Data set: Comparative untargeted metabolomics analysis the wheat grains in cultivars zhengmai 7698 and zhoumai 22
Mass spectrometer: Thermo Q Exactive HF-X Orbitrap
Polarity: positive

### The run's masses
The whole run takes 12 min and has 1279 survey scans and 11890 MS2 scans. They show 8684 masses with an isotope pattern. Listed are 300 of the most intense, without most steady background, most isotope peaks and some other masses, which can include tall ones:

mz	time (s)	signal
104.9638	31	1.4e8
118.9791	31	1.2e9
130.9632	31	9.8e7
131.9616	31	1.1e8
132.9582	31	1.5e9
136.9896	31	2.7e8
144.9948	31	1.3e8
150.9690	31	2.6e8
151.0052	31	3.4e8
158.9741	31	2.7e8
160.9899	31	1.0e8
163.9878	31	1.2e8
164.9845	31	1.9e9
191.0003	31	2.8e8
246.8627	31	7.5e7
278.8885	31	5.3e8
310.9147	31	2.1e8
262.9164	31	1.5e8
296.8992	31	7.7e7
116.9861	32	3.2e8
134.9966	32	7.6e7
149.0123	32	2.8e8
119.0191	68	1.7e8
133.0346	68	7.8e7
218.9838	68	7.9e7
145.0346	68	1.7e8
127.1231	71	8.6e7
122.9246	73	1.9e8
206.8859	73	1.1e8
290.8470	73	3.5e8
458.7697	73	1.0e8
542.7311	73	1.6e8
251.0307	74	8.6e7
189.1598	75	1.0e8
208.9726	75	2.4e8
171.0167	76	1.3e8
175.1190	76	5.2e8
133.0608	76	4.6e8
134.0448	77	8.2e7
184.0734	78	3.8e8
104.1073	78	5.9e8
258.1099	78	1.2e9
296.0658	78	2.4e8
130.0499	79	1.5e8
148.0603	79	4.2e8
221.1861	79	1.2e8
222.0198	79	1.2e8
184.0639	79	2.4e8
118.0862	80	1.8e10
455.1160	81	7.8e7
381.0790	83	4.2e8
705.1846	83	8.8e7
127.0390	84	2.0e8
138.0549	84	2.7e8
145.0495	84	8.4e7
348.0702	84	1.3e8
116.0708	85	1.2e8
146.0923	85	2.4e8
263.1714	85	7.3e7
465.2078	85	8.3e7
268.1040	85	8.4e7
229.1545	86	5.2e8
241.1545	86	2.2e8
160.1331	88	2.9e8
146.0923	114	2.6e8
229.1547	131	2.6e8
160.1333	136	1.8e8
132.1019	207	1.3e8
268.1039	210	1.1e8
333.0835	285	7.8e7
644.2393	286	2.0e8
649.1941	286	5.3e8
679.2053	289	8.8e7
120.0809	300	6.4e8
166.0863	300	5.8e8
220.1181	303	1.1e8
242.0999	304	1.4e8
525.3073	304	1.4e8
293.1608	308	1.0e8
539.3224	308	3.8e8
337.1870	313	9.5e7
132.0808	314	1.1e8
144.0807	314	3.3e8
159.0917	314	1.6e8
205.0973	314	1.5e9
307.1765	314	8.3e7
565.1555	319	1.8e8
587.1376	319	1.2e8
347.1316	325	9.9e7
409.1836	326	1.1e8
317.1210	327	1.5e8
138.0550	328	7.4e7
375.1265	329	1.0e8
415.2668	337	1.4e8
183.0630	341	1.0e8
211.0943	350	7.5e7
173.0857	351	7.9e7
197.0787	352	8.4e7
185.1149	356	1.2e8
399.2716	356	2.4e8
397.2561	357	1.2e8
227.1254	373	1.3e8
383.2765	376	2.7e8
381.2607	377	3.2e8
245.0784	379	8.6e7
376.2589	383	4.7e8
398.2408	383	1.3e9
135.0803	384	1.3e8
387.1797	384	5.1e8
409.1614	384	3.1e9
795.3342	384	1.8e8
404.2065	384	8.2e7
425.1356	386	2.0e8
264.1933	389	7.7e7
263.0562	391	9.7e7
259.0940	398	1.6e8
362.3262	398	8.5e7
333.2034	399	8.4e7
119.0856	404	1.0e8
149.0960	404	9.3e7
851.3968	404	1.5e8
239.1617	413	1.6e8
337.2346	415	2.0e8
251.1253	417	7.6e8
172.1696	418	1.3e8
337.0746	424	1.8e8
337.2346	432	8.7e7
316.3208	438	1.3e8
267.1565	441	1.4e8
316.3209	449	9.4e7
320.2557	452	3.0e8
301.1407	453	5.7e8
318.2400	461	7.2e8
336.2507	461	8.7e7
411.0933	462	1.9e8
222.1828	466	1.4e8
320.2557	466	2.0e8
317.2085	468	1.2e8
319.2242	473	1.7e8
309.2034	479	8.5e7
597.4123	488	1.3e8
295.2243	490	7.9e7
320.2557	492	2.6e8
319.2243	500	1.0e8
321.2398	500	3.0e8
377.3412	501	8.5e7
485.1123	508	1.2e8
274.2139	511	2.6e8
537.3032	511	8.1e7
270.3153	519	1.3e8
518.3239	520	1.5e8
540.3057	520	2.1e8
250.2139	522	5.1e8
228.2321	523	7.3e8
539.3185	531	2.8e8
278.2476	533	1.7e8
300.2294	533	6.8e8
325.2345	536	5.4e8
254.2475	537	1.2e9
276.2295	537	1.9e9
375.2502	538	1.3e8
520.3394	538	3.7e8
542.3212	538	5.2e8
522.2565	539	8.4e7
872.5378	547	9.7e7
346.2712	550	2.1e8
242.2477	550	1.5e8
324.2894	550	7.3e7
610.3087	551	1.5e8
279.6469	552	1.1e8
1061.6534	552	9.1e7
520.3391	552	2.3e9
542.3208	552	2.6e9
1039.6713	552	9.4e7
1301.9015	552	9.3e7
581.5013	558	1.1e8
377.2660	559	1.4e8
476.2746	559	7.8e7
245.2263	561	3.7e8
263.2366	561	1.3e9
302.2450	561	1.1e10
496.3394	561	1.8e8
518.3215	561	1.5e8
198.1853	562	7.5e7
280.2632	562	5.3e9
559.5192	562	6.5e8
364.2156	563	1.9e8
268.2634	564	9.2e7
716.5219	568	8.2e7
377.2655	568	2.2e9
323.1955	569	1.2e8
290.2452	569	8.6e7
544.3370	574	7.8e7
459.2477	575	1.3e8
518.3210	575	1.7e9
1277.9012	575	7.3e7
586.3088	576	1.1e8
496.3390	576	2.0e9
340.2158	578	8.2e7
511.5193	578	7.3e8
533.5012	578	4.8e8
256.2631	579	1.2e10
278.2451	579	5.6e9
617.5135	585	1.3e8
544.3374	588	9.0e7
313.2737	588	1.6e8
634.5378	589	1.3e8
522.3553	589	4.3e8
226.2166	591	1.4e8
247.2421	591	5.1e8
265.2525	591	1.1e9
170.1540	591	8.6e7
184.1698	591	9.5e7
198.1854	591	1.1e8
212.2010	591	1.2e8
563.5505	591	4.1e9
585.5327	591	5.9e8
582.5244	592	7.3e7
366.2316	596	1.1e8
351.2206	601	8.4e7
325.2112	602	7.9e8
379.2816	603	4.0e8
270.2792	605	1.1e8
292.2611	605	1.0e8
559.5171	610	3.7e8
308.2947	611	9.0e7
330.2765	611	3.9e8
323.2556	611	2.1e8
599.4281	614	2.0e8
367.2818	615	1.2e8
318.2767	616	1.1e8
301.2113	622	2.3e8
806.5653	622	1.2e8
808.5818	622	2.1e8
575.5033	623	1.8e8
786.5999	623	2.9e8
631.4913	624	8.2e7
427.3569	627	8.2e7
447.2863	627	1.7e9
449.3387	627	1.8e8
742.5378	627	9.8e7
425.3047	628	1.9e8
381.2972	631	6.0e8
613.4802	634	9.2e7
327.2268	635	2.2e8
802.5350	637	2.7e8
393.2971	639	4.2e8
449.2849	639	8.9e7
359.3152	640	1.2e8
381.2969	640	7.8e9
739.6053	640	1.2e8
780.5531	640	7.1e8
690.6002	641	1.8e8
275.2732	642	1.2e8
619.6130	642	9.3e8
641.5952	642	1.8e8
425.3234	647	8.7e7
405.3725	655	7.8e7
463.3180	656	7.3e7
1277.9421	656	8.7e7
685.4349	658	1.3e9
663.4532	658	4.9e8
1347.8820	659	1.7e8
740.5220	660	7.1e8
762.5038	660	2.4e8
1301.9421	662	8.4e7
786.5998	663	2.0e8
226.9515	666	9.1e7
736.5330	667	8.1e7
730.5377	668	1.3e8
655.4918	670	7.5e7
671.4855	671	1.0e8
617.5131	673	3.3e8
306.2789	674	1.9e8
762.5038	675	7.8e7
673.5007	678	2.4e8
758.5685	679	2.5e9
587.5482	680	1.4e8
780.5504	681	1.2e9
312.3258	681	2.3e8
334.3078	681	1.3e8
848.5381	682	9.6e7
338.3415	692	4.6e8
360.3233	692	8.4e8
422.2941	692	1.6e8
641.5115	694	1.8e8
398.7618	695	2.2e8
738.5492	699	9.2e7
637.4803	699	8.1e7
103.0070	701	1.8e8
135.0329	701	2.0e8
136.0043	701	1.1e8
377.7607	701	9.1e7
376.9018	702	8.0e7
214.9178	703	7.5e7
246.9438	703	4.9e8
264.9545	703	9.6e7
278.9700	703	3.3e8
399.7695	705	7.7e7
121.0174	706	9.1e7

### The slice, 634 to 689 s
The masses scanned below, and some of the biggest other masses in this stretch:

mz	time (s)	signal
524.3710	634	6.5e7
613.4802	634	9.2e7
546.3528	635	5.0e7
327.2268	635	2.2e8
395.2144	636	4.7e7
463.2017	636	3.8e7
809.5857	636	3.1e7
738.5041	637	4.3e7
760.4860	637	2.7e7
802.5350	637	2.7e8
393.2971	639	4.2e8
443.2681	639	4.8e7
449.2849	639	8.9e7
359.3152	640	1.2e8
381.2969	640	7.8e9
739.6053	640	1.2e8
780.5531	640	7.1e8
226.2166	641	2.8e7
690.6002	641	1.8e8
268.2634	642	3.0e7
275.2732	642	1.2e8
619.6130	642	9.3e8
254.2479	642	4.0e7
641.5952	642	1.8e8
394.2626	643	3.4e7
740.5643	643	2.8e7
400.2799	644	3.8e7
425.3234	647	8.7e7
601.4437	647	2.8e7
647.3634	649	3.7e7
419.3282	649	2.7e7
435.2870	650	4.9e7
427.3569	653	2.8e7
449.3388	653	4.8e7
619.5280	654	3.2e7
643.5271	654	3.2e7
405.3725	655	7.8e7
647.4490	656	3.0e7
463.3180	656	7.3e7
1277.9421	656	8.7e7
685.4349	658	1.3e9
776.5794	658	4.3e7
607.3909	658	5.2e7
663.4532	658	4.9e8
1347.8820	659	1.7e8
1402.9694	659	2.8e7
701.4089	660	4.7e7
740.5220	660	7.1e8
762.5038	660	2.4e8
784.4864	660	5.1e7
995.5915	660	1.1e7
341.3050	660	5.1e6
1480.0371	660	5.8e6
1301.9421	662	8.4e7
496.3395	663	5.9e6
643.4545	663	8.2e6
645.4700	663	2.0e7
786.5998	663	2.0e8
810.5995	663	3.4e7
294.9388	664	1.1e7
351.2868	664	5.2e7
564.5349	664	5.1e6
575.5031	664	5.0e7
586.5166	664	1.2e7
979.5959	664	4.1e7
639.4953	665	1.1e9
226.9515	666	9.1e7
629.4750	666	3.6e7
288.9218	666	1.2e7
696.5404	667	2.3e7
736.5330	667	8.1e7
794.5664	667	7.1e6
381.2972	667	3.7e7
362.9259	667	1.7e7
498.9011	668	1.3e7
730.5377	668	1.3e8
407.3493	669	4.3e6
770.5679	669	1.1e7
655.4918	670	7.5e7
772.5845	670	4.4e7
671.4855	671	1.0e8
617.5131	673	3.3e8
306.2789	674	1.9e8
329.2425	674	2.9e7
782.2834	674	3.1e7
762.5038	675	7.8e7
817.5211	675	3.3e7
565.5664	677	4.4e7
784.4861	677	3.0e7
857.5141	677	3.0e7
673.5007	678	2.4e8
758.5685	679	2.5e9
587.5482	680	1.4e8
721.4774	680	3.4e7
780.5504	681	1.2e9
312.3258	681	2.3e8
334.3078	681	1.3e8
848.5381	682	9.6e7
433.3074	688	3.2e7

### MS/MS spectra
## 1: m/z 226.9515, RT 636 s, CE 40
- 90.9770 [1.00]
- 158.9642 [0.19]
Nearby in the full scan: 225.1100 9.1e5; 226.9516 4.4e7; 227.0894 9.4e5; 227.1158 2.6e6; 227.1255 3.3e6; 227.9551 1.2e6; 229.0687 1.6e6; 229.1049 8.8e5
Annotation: Reads as salt cluster ion.

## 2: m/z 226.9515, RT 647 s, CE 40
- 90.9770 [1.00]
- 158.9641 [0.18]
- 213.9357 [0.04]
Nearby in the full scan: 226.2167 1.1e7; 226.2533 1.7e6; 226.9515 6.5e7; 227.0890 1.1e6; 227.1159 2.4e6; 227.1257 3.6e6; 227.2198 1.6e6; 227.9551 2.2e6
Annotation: Reads as salt cluster ion.

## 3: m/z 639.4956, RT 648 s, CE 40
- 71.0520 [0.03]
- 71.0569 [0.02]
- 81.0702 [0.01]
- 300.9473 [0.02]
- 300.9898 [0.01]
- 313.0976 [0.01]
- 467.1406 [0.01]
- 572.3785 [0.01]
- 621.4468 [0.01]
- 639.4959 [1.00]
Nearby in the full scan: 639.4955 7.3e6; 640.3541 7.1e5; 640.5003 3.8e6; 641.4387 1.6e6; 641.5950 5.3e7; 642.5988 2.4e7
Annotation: Ion formula probably C39H68NaO5+. Another ion of the same compound would help confirm this.

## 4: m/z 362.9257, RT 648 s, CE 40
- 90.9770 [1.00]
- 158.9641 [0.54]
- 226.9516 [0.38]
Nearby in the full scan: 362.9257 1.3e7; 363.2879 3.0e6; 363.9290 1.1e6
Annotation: Reads as salt cluster ion.

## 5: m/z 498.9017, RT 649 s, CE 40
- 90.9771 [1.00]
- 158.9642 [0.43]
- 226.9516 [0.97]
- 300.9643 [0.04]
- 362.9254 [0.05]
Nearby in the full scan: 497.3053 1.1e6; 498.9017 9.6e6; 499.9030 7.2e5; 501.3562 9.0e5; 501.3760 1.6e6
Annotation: Reads as salt cluster ion.

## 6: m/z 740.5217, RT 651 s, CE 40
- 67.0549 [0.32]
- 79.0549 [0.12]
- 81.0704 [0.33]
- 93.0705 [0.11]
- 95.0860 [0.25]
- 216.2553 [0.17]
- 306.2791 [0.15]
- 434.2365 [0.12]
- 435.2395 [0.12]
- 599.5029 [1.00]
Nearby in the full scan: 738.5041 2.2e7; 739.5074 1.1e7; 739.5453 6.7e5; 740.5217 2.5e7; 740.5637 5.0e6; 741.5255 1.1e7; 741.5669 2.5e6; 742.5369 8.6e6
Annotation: Lipid: PE 36:4 (C41H74NO8P, [M+H]+).
Peaks: m/z 67.0549 C5H7+; m/z 79.0549 C6H7+; m/z 81.0704 C6H9+; m/z 93.0705 C7H9+; m/z 95.0860 C7H11+; m/z 306.2791 C20H36NO+; m/z 599.5029 C39H67O4+ (loss of C2H8NO4P)

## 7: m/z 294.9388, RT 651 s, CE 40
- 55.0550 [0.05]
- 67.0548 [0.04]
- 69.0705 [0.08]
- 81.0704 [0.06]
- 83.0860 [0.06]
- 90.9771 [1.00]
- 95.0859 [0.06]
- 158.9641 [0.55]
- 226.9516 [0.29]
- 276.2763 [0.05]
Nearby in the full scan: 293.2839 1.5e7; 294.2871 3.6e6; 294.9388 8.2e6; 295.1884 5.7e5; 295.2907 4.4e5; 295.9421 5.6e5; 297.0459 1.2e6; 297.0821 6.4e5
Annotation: Reads as salt cluster ion.

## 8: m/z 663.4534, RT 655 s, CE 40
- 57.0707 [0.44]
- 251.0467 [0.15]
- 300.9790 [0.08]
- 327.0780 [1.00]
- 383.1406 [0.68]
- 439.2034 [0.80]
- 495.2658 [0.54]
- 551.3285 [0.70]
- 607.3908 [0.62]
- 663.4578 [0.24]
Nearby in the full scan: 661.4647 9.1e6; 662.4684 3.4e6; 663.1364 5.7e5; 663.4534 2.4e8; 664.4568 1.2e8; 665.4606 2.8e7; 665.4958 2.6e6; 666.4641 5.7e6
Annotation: Level 3: C42H63O4P | [M+H]+ | Tris(2,4-di-tert-butylphenyl)phosphate or isomer | CC(C)(C)c1ccc(OP(=O)(Oc2ccc(C(C)(C)C)cc2C(C)(C)C)Oc2ccc(C(C)(C)C)cc2C(C)(C)C)c(C(C)(C)C)c1.
Peaks: m/z 327.0780 C18H16O4P+; m/z 383.1406 C22H24O4P+; m/z 439.2034 C26H32O4P+; m/z 495.2658 C30H40O4P+ (loss of C12H24); m/z 551.3285 C34H48O4P+ (loss of C8H16); m/z 607.3908 C38H56O4P+ (loss of C4H8); m/z 663.4578 C42H64O4P+ precursor

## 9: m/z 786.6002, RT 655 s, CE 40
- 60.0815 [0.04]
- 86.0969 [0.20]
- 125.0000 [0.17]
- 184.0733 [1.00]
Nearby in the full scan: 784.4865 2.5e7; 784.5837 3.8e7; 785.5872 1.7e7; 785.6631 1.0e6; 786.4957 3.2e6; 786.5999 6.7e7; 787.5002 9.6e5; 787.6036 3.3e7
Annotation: Lipid: PC 36:2 (C44H84NO8P, [M+H]+).
Peaks: m/z 86.0969 C5H12N+; m/z 125.0000 C2H6O4P+; m/z 184.0733 C5H15NO4P+

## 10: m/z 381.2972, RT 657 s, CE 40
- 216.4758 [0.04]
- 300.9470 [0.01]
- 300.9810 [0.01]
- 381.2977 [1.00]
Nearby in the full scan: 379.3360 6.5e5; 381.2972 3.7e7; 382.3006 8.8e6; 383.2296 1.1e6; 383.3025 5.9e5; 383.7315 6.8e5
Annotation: Ion formula C21H42NaO4+; adduct and structure open. Another ion of the same compound would help confirm this.

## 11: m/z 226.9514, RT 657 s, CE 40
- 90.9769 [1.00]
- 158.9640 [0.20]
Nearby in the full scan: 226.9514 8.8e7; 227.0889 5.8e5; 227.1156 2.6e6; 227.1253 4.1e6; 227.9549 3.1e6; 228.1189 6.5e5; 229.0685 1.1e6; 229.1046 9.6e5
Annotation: Reads as salt cluster ion.

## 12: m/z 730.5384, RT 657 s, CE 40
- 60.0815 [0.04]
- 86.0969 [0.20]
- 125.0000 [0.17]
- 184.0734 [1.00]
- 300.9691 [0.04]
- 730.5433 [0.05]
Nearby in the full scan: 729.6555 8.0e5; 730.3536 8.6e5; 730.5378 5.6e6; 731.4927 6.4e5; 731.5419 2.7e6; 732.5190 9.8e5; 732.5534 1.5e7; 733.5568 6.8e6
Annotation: Fragments are those of a phosphatidylcholine. Mass fits PC 32:2, C40H76NO8P, as [M+H]+.
Peaks: m/z 86.0969 C5H12N+; m/z 125.0000 C2H6O4P+; m/z 184.0734 C5H15NO4P+; m/z 730.5433 C40H77NO8P+ precursor

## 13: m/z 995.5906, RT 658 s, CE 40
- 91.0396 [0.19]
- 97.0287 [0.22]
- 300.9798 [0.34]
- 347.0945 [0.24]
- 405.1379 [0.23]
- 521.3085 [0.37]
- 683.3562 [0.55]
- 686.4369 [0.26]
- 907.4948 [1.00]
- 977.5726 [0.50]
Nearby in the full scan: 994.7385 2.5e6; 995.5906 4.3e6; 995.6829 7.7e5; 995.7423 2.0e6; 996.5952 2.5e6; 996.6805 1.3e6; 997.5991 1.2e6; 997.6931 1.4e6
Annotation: Fragments with one fitting formula: 97.0287 C5H5O2+, 91.0396 C3H7O3+.

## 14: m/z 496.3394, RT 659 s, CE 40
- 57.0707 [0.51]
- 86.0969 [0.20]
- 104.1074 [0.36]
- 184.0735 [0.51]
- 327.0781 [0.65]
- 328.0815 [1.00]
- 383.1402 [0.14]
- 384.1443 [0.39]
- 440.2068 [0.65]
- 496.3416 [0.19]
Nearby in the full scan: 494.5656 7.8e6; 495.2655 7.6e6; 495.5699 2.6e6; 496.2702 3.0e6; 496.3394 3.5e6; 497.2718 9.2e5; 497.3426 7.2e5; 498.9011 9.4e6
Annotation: Level 3: LPC 16:0 | C24H50NO7P | [M+H]+.
Peaks: m/z 57.0707 C4H9+; m/z 86.0969 C5H12N+; m/z 104.1074 C5H14NO+; m/z 184.0735 C5H15NO4P+; m/z 496.3416 C24H51NO7P+ precursor

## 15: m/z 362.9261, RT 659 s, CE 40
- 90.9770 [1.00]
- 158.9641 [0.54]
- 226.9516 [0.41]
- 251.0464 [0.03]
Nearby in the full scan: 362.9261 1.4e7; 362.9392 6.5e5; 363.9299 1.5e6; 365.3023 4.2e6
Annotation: Reads as salt cluster ion.

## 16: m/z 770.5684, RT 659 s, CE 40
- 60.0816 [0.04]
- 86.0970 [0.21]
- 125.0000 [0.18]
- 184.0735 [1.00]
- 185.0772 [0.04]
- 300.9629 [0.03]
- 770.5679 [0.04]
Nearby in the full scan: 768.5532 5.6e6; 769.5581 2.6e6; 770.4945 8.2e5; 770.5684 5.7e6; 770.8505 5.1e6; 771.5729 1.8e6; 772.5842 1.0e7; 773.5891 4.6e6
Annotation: Likely formula C43H80NO8P ([M+H]+, ion C43H81NO8P+). Likely class: Glycerophospholipids.
Peaks: m/z 86.0970 C5H12N+; m/z 125.0000 C2H6O4P+; m/z 184.0735 C5H15NO4P+; m/z 770.5679 C43H81NO8P+ precursor

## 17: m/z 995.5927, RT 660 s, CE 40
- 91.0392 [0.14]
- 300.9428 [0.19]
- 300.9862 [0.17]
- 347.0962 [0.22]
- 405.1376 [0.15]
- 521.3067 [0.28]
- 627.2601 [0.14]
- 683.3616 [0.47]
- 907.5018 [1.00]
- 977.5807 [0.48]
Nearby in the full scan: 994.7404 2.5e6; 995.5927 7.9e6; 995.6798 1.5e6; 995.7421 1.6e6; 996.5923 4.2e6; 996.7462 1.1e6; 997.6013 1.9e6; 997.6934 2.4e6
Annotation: Fragments with one fitting formula: 91.0392 C3H7O3+.

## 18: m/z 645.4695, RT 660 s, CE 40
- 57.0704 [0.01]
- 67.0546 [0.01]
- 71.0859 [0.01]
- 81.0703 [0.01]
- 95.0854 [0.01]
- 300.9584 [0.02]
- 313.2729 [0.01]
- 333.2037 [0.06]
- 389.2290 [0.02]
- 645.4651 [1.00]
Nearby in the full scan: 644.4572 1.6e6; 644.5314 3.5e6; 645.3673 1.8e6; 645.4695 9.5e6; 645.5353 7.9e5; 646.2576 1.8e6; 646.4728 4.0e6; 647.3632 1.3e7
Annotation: Fragments with one fitting formula: 95.0854 C7H11+, 81.0703 C6H9+, 71.0859 C5H11+, 67.0546 C5H7+, 57.0704 C4H9+.

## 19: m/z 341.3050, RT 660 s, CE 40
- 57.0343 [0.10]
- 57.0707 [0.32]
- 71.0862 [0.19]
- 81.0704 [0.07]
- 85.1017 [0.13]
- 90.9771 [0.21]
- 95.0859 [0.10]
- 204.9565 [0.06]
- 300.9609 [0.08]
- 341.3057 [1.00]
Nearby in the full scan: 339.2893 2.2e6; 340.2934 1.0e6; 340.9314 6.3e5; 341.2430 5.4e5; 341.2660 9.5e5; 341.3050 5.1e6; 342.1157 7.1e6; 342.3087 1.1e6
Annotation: Likely the lipid MG 18:0 (C21H42O4, [M+H-H2O]+).
Peaks: m/z 57.0343 C3H5O+; m/z 57.0707 C4H9+; m/z 71.0862 C5H11+; m/z 81.0704 C6H9+; m/z 85.1017 C6H13+; m/z 95.0859 C7H11+; m/z 341.3057 C21H41O3+ precursor

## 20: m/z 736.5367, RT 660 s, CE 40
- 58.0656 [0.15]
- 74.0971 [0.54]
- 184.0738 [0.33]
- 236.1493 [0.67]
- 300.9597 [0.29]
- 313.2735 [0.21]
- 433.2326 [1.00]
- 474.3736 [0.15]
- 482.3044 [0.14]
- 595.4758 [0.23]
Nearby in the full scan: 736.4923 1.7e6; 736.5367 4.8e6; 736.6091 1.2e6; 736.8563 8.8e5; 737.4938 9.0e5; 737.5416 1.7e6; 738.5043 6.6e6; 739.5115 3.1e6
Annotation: Fragments with one fitting formula: 74.0971 C4H12N+, 58.0656 C3H8N+.

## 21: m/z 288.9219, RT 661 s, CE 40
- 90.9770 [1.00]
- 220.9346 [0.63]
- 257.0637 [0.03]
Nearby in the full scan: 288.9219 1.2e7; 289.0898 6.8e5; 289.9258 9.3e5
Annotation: Reads as inorganic or metal-containing ion.

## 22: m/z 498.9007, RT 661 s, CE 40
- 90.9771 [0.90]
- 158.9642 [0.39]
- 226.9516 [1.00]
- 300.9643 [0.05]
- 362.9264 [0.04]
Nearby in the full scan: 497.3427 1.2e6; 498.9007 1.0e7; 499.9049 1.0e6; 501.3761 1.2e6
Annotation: Reads as salt cluster ion.

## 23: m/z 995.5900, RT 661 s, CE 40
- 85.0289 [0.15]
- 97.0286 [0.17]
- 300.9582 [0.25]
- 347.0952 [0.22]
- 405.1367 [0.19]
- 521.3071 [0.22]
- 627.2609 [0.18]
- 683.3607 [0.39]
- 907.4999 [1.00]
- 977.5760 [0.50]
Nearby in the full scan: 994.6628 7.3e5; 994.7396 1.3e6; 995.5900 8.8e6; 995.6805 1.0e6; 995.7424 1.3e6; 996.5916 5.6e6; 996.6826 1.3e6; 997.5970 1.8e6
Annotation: Fragments with one fitting formula: 97.0286 C5H5O2+, 85.0289 C4H5O2+.

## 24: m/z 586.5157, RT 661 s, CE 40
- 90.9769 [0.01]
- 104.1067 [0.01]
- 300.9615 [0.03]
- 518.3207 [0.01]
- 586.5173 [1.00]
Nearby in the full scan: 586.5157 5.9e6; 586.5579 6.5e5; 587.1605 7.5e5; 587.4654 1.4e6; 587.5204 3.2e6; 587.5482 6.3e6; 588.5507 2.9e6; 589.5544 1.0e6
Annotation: Reads as inorganic or metal-containing ion.

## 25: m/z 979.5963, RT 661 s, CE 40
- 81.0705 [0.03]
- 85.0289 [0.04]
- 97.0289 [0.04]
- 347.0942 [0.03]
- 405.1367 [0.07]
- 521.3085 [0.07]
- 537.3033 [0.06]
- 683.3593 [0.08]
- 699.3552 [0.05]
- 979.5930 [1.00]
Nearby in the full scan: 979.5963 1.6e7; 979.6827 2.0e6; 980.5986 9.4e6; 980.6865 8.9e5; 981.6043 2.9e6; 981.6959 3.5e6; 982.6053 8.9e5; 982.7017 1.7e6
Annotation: Fragments with one fitting formula: 97.0289 C5H5O2+, 85.0289 C4H5O2+, 81.0705 C6H9+.

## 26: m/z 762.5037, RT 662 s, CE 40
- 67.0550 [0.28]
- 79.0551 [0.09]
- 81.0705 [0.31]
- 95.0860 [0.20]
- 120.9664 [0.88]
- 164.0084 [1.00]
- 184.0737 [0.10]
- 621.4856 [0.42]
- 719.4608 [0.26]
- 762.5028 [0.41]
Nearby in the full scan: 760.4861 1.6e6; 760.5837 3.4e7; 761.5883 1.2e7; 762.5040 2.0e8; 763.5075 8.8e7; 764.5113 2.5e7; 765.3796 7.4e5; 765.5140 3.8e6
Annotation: Elutes with scan 6, and together they fit one molecule, C41H74NO8P, as [M+H]+ there and [M+Na]+ here. That would make the ion C41H74NNaO8P+.
Peaks: m/z 67.0550 C5H7+; m/z 79.0551 C6H7+; m/z 81.0705 C6H9+; m/z 95.0860 C7H11+; m/z 164.0084 C2H8NNaO4P+; m/z 621.4856 C39H66NaO4+ (loss of C2H8NO4P); m/z 719.4608 C39H69NaO8P+ (loss of C2H5N); m/z 762.5028 C41H74NNaO8P+ precursor

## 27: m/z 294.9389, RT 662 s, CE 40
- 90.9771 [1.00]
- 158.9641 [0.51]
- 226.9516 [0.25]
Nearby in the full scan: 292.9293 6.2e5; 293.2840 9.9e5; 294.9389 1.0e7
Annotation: Reads as salt cluster ion.

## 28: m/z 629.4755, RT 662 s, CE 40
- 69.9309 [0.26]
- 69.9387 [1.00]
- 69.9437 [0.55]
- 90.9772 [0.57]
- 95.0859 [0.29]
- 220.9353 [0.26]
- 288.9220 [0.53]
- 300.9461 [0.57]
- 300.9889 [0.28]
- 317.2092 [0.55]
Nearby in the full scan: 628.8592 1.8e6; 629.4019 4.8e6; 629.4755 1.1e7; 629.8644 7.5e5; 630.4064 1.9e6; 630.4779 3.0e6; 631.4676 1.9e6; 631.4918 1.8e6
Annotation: Ion formula C37H66NaO6+; adduct and structure open. A better scan would help confirm this.

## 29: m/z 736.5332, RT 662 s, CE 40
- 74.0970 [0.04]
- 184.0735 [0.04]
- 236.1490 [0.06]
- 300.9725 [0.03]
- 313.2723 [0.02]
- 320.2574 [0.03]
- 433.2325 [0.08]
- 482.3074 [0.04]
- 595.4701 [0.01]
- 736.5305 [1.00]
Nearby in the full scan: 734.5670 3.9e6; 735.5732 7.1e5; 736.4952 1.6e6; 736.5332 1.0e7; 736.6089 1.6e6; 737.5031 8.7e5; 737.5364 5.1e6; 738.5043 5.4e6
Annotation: Fragments with one fitting formula: 74.0970 C4H12N+.

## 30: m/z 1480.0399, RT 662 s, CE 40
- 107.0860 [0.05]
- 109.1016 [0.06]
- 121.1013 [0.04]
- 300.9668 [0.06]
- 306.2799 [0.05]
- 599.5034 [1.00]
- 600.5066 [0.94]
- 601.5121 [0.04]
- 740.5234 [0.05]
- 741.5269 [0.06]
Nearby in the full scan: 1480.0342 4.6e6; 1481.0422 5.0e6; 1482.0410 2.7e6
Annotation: Comes out with scan 6, and together they fit one molecule, C41H74NO8P, as [M+H]+ there and [2M+H]+ here. The ion is then C82H149N2O16P2+.

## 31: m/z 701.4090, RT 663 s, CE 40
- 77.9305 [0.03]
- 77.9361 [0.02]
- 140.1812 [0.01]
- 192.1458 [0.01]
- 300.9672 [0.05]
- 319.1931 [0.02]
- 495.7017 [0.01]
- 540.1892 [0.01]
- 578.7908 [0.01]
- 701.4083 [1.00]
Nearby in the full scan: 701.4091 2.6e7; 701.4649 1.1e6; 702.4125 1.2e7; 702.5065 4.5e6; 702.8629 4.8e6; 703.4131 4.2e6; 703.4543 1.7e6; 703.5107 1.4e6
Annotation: Elutes with scan 8, and together they fit one molecule, C42H63O4P, as [M+H]+ there and [M+K]+ here. That would make the ion C42H63KO4P+.

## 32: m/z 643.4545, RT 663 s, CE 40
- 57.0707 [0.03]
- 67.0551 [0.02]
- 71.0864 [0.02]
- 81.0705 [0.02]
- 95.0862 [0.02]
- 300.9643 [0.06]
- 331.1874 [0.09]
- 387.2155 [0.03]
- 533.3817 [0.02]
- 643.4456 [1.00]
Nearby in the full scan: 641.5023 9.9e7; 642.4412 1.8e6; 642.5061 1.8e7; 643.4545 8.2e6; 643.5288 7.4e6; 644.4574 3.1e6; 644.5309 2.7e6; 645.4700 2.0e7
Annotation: Fragments with one fitting formula: 95.0862 C7H11+, 81.0705 C6H9+, 71.0864 C5H11+, 67.0551 C5H7+, 57.0707 C4H9+.

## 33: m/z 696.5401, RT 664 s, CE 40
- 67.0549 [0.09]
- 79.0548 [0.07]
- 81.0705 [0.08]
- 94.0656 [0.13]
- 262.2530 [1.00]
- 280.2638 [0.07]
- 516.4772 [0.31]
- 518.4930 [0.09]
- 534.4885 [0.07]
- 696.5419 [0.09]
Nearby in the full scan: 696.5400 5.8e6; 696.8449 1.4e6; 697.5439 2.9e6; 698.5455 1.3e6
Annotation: A weak lead: HexCer 34:3;O2, C40H73NO8, [M+H]+.
Peaks: m/z 67.0549 C5H7+; m/z 79.0548 C6H7+; m/z 81.0705 C6H9+; m/z 94.0656 C6H8N+; m/z 262.2530 C18H32N+; m/z 280.2638 C18H34NO+; m/z 516.4772 C34H62NO2+ (loss of C6H12O6); m/z 518.4930 C34H64NO2+ (loss of C6H10O6); m/z 534.4885 C34H64NO3+ (loss of C6H10O5); m/z 696.5419 C40H74NO8+ precursor

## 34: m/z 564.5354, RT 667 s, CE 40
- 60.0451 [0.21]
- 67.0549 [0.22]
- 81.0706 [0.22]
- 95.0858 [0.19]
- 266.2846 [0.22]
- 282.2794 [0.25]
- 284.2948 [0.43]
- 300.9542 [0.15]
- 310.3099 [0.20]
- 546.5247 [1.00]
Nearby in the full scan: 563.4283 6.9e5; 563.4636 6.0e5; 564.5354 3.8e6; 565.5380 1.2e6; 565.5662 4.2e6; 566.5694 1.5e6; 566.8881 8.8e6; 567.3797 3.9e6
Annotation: A weak lead: Cer 36:2;O2, C36H69NO3, [M+H]+.
Peaks: m/z 60.0451 C2H6NO+; m/z 67.0549 C5H7+; m/z 81.0706 C6H9+; m/z 95.0858 C7H11+; m/z 266.2846 C18H36N+; m/z 282.2794 C18H36NO+; m/z 284.2948 C18H38NO+; m/z 310.3099 C20H40NO+; m/z 546.5247 C36H68NO2+ (loss of H2O)

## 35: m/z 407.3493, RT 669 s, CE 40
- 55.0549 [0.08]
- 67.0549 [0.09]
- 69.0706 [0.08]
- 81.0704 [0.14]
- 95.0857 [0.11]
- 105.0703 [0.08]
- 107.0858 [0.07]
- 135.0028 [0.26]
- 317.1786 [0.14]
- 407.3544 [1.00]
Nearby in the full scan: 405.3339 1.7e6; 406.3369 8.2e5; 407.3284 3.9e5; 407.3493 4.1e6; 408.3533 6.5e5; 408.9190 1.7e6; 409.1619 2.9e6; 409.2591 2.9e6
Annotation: Fragments with one fitting formula: 107.0858 C8H11+, 105.0703 C8H9+, 95.0857 C7H11+, 81.0704 C6H9+, 69.0706 C5H9+, 67.0549 C5H7+, 55.0549 C4H7+.

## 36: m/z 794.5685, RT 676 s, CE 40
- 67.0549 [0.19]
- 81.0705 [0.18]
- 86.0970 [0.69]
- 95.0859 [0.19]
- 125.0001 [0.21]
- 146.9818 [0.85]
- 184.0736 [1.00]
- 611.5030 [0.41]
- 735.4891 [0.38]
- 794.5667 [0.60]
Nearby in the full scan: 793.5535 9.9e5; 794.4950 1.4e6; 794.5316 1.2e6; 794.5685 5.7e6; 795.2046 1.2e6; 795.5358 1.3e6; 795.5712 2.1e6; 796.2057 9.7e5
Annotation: Ion formula C43H82NNaO8P+; adduct and structure open. Another ion of the same compound would help confirm this.
Peaks: m/z 67.0549 C5H7+; m/z 81.0705 C6H9+; m/z 86.0970 C5H12N+; m/z 95.0859 C7H11+; m/z 146.9818 C2H5NaO4P+; m/z 794.5667 C43H82NNaO8P+ precursor

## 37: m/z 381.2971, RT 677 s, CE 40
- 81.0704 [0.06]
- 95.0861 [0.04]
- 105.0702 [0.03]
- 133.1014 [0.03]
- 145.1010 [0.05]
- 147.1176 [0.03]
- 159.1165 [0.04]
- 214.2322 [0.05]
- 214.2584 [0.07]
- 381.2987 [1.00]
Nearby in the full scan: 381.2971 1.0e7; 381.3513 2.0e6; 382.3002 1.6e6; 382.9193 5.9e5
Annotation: Ion formula probably C21H42NaO4+. This spectrum alone may not be enough to confirm it.
Peaks: m/z 81.0704 C6H9+; m/z 95.0861 C7H11+; m/z 105.0702 C8H9+; m/z 133.1014 C10H13+; m/z 145.1010 C11H13+; m/z 147.1176 C11H15+; m/z 159.1165 C12H15+; m/z 381.2987 C21H42NaO4+ precursor

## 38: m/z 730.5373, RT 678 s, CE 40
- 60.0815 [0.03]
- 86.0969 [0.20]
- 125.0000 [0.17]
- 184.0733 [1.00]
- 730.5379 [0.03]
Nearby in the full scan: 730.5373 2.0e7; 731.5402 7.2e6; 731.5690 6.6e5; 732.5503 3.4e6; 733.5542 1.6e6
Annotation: phosphatidylcholine; PC 32:2; C40H76NO8P; [M+H]+.
Peaks: m/z 86.0969 C5H12N+; m/z 125.0000 C2H6O4P+; m/z 184.0733 C5H15NO4P+; m/z 730.5379 C40H77NO8P+ precursor

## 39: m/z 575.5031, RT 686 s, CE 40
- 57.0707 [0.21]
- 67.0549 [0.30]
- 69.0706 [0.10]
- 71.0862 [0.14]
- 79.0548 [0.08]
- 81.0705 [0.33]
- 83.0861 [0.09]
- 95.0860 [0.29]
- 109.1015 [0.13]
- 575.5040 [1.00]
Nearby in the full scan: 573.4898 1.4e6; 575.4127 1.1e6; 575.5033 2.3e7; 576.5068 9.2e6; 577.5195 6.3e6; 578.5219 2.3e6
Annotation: Ion formula C37H67O4+; adduct and structure open. Likely class: Glycerolipids.
Peaks: m/z 57.0707 C4H9+; m/z 67.0549 C5H7+; m/z 69.0706 C5H9+; m/z 71.0862 C5H11+; m/z 79.0548 C6H7+; m/z 81.0705 C6H9+; m/z 83.0861 C6H11+; m/z 95.0860 C7H11+; m/z 109.1015 C8H13+; m/z 575.5040 C37H67O4+ precursor

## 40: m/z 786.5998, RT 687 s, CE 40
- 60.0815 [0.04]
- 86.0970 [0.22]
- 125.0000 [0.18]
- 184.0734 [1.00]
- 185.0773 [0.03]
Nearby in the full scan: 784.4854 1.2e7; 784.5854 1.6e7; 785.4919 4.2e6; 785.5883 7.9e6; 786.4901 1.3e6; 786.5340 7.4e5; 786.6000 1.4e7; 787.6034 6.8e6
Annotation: [M+H]+ of PC 36:2, C44H84NO8P (rule-based lipid annotation).
Peaks: m/z 86.0970 C5H12N+; m/z 125.0000 C2H6O4P+; m/z 184.0734 C5H15NO4P+

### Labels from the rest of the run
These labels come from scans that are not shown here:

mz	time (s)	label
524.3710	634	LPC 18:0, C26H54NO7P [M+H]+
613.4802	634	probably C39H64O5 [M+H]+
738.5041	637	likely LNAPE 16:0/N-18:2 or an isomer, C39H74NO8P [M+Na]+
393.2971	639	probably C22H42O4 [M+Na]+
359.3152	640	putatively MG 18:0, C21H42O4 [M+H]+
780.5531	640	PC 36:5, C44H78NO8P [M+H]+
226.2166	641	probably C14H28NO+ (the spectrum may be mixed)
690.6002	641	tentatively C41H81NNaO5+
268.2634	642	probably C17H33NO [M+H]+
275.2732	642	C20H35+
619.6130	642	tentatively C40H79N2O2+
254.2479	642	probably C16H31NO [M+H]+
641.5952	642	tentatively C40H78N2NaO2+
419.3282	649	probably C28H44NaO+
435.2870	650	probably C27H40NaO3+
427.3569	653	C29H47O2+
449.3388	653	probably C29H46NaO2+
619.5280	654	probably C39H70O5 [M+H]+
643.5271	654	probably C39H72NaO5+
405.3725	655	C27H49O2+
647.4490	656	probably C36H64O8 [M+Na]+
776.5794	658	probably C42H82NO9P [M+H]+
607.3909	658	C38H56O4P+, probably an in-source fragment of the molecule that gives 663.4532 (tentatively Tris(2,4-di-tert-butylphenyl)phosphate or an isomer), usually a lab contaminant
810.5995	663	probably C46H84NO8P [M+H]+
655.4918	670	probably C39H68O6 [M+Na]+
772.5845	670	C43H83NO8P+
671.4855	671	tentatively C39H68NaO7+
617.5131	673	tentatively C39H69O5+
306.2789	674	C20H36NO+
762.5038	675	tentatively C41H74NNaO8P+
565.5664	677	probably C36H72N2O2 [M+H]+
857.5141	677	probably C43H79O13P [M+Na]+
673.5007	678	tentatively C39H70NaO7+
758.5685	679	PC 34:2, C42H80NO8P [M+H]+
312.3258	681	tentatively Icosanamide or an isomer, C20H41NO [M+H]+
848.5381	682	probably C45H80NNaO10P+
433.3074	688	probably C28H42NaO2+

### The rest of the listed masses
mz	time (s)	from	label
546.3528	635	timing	probably [M+Na]+ of the molecule that gives 524.3710 (LPC 18:0)
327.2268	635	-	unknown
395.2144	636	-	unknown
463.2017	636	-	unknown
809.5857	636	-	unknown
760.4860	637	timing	probably [M+2Na-H]+ of the molecule that gives 738.5041 (likely LNAPE 16:0/N-18:2 or an isomer)
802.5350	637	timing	probably [M+Na]+ of the molecule that gives 780.5531 (PC 36:5)
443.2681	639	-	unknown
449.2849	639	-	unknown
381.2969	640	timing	probably [M+Na]+ of the molecule that gives 359.3152 (putatively MG 18:0)
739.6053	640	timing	probably [2M+Na]+ of the molecule that gives 359.3152 (putatively MG 18:0)
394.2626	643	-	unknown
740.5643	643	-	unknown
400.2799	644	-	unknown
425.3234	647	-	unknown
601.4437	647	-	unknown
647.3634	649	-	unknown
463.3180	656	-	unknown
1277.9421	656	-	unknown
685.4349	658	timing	probably [M+Na]+ of the molecule that gives 663.4532 (tentatively Tris(2,4-di-tert-butylphenyl)phosphate or an isomer), usually a lab contaminant
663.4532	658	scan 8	tentatively Tris(2,4-di-tert-butylphenyl)phosphate or an isomer, C42H63O4P [M+H]+, usually a lab contaminant
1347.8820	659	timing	probably [2M+Na]+ of the molecule that gives 663.4532 (tentatively Tris(2,4-di-tert-butylphenyl)phosphate or an isomer), usually a lab contaminant
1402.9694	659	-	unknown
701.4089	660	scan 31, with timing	probably [M+K]+ of the molecule that gives 663.4532 (tentatively Tris(2,4-di-tert-butylphenyl)phosphate or an isomer), usually a lab contaminant
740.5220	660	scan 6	PE 36:4, C41H74NO8P [M+H]+
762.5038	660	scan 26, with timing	probably [M+Na]+ of the molecule that gives 740.5220 (PE 36:4)
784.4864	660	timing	probably [M+2Na-H]+ of the molecule that gives 740.5220 (PE 36:4)
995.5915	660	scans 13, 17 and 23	unknown
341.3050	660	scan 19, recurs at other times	likely MG 18:0, C21H42O4 [M+H-H2O]+ (perhaps background, or a peak's tail)
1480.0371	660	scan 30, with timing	probably [2M+H]+ of the molecule that gives 740.5220 (PE 36:4)
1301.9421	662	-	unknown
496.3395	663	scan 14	LPC 16:0, C24H50NO7P [M+H]+
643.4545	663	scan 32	unknown
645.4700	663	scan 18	unknown
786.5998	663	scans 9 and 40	PC 36:2, C44H84NO8P [M+H]+
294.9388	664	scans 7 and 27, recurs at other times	probably a salt cluster ion (perhaps background, or a peak's tail)
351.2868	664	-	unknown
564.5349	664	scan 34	tentatively Cer 36:2;O2, C36H69NO3 [M+H]+
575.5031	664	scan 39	C37H67O4+
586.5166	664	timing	probably [M+Na]+ of the molecule that gives 564.5349 (tentatively Cer 36:2;O2)
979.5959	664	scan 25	unknown
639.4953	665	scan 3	tentatively C39H68NaO5+
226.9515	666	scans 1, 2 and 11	probably a salt cluster ion
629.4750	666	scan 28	probably C37H66NaO6+
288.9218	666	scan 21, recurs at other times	probably an inorganic or metal-containing ion (perhaps background, or a peak's tail)
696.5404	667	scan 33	tentatively HexCer 34:3;O2, C40H73NO8 [M+H]+
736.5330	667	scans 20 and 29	unknown
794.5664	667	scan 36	probably C43H82NNaO8P+
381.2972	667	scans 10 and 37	probably C21H42NaO4+
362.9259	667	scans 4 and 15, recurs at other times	probably a salt cluster ion (perhaps background, or a peak's tail)
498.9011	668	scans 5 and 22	probably a salt cluster ion
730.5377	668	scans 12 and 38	PC 32:2, C40H76NO8P [M+H]+
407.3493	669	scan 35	unknown
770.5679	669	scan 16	probably C43H80NO8P [M+H]+
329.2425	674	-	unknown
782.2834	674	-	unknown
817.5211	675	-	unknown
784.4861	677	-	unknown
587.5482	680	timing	probably [M+Na]+ of the molecule that gives 565.5664 (C36H72N2O2)
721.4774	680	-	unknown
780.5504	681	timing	probably [M+Na]+ of the molecule that gives 758.5685 (PC 34:2)
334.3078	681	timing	probably [M+Na]+ of the molecule that gives 312.3258 (tentatively Icosanamide or an isomer)

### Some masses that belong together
- At 634 s, 2 masses probably come from one molecule, LPC 18:0 (C26H54NO7P): 524.3710 [M+H]+ and 546.3528 [M+Na]+.
- At 637 s, 2 masses probably come from one molecule, likely LNAPE 16:0/N-18:2 or an isomer (C39H74NO8P): 738.5041 [M+Na]+ and 760.4860 [M+2Na-H]+.
- At 640 s, 3 masses probably come from one molecule, putatively MG 18:0 (C21H42O4): 359.3152 [M+H]+, 381.2969 [M+Na]+ and 739.6053 [2M+Na]+.
- At 640 s, 2 masses probably come from one molecule, PC 36:5 (C44H78NO8P): 780.5531 [M+H]+ and 802.5350 [M+Na]+.
- At 658 s, 5 masses probably come from one molecule, tentatively Tris(2,4-di-tert-butylphenyl)phosphate or an isomer (C42H63O4P), usually a lab contaminant: 663.4532 [M+H]+, 685.4349 [M+Na]+, 701.4089 [M+K]+, 1347.8820 [2M+Na]+ and 607.3909 fragment.
- At 660 s, 4 masses probably come from one molecule, PE 36:4 (C41H74NO8P): 740.5220 [M+H]+, 762.5038 [M+Na]+, 784.4864 [M+2Na-H]+ and 1480.0371 [2M+H]+.
- At 664 s, 2 masses probably come from one molecule, tentatively Cer 36:2;O2 (C36H69NO3): 564.5349 [M+H]+ and 586.5166 [M+Na]+.
- At 677 s, 2 masses probably come from one molecule, C36H72N2O2: 565.5664 [M+H]+ and 587.5482 [M+Na]+.
- At 679 s, 2 masses probably come from one molecule, PC 34:2 (C42H80NO8P): 758.5685 [M+H]+ and 780.5504 [M+Na]+.
- At 681 s, 2 masses probably come from one molecule, tentatively Icosanamide or an isomer (C20H41NO): 312.3258 [M+H]+ and 334.3078 [M+Na]+.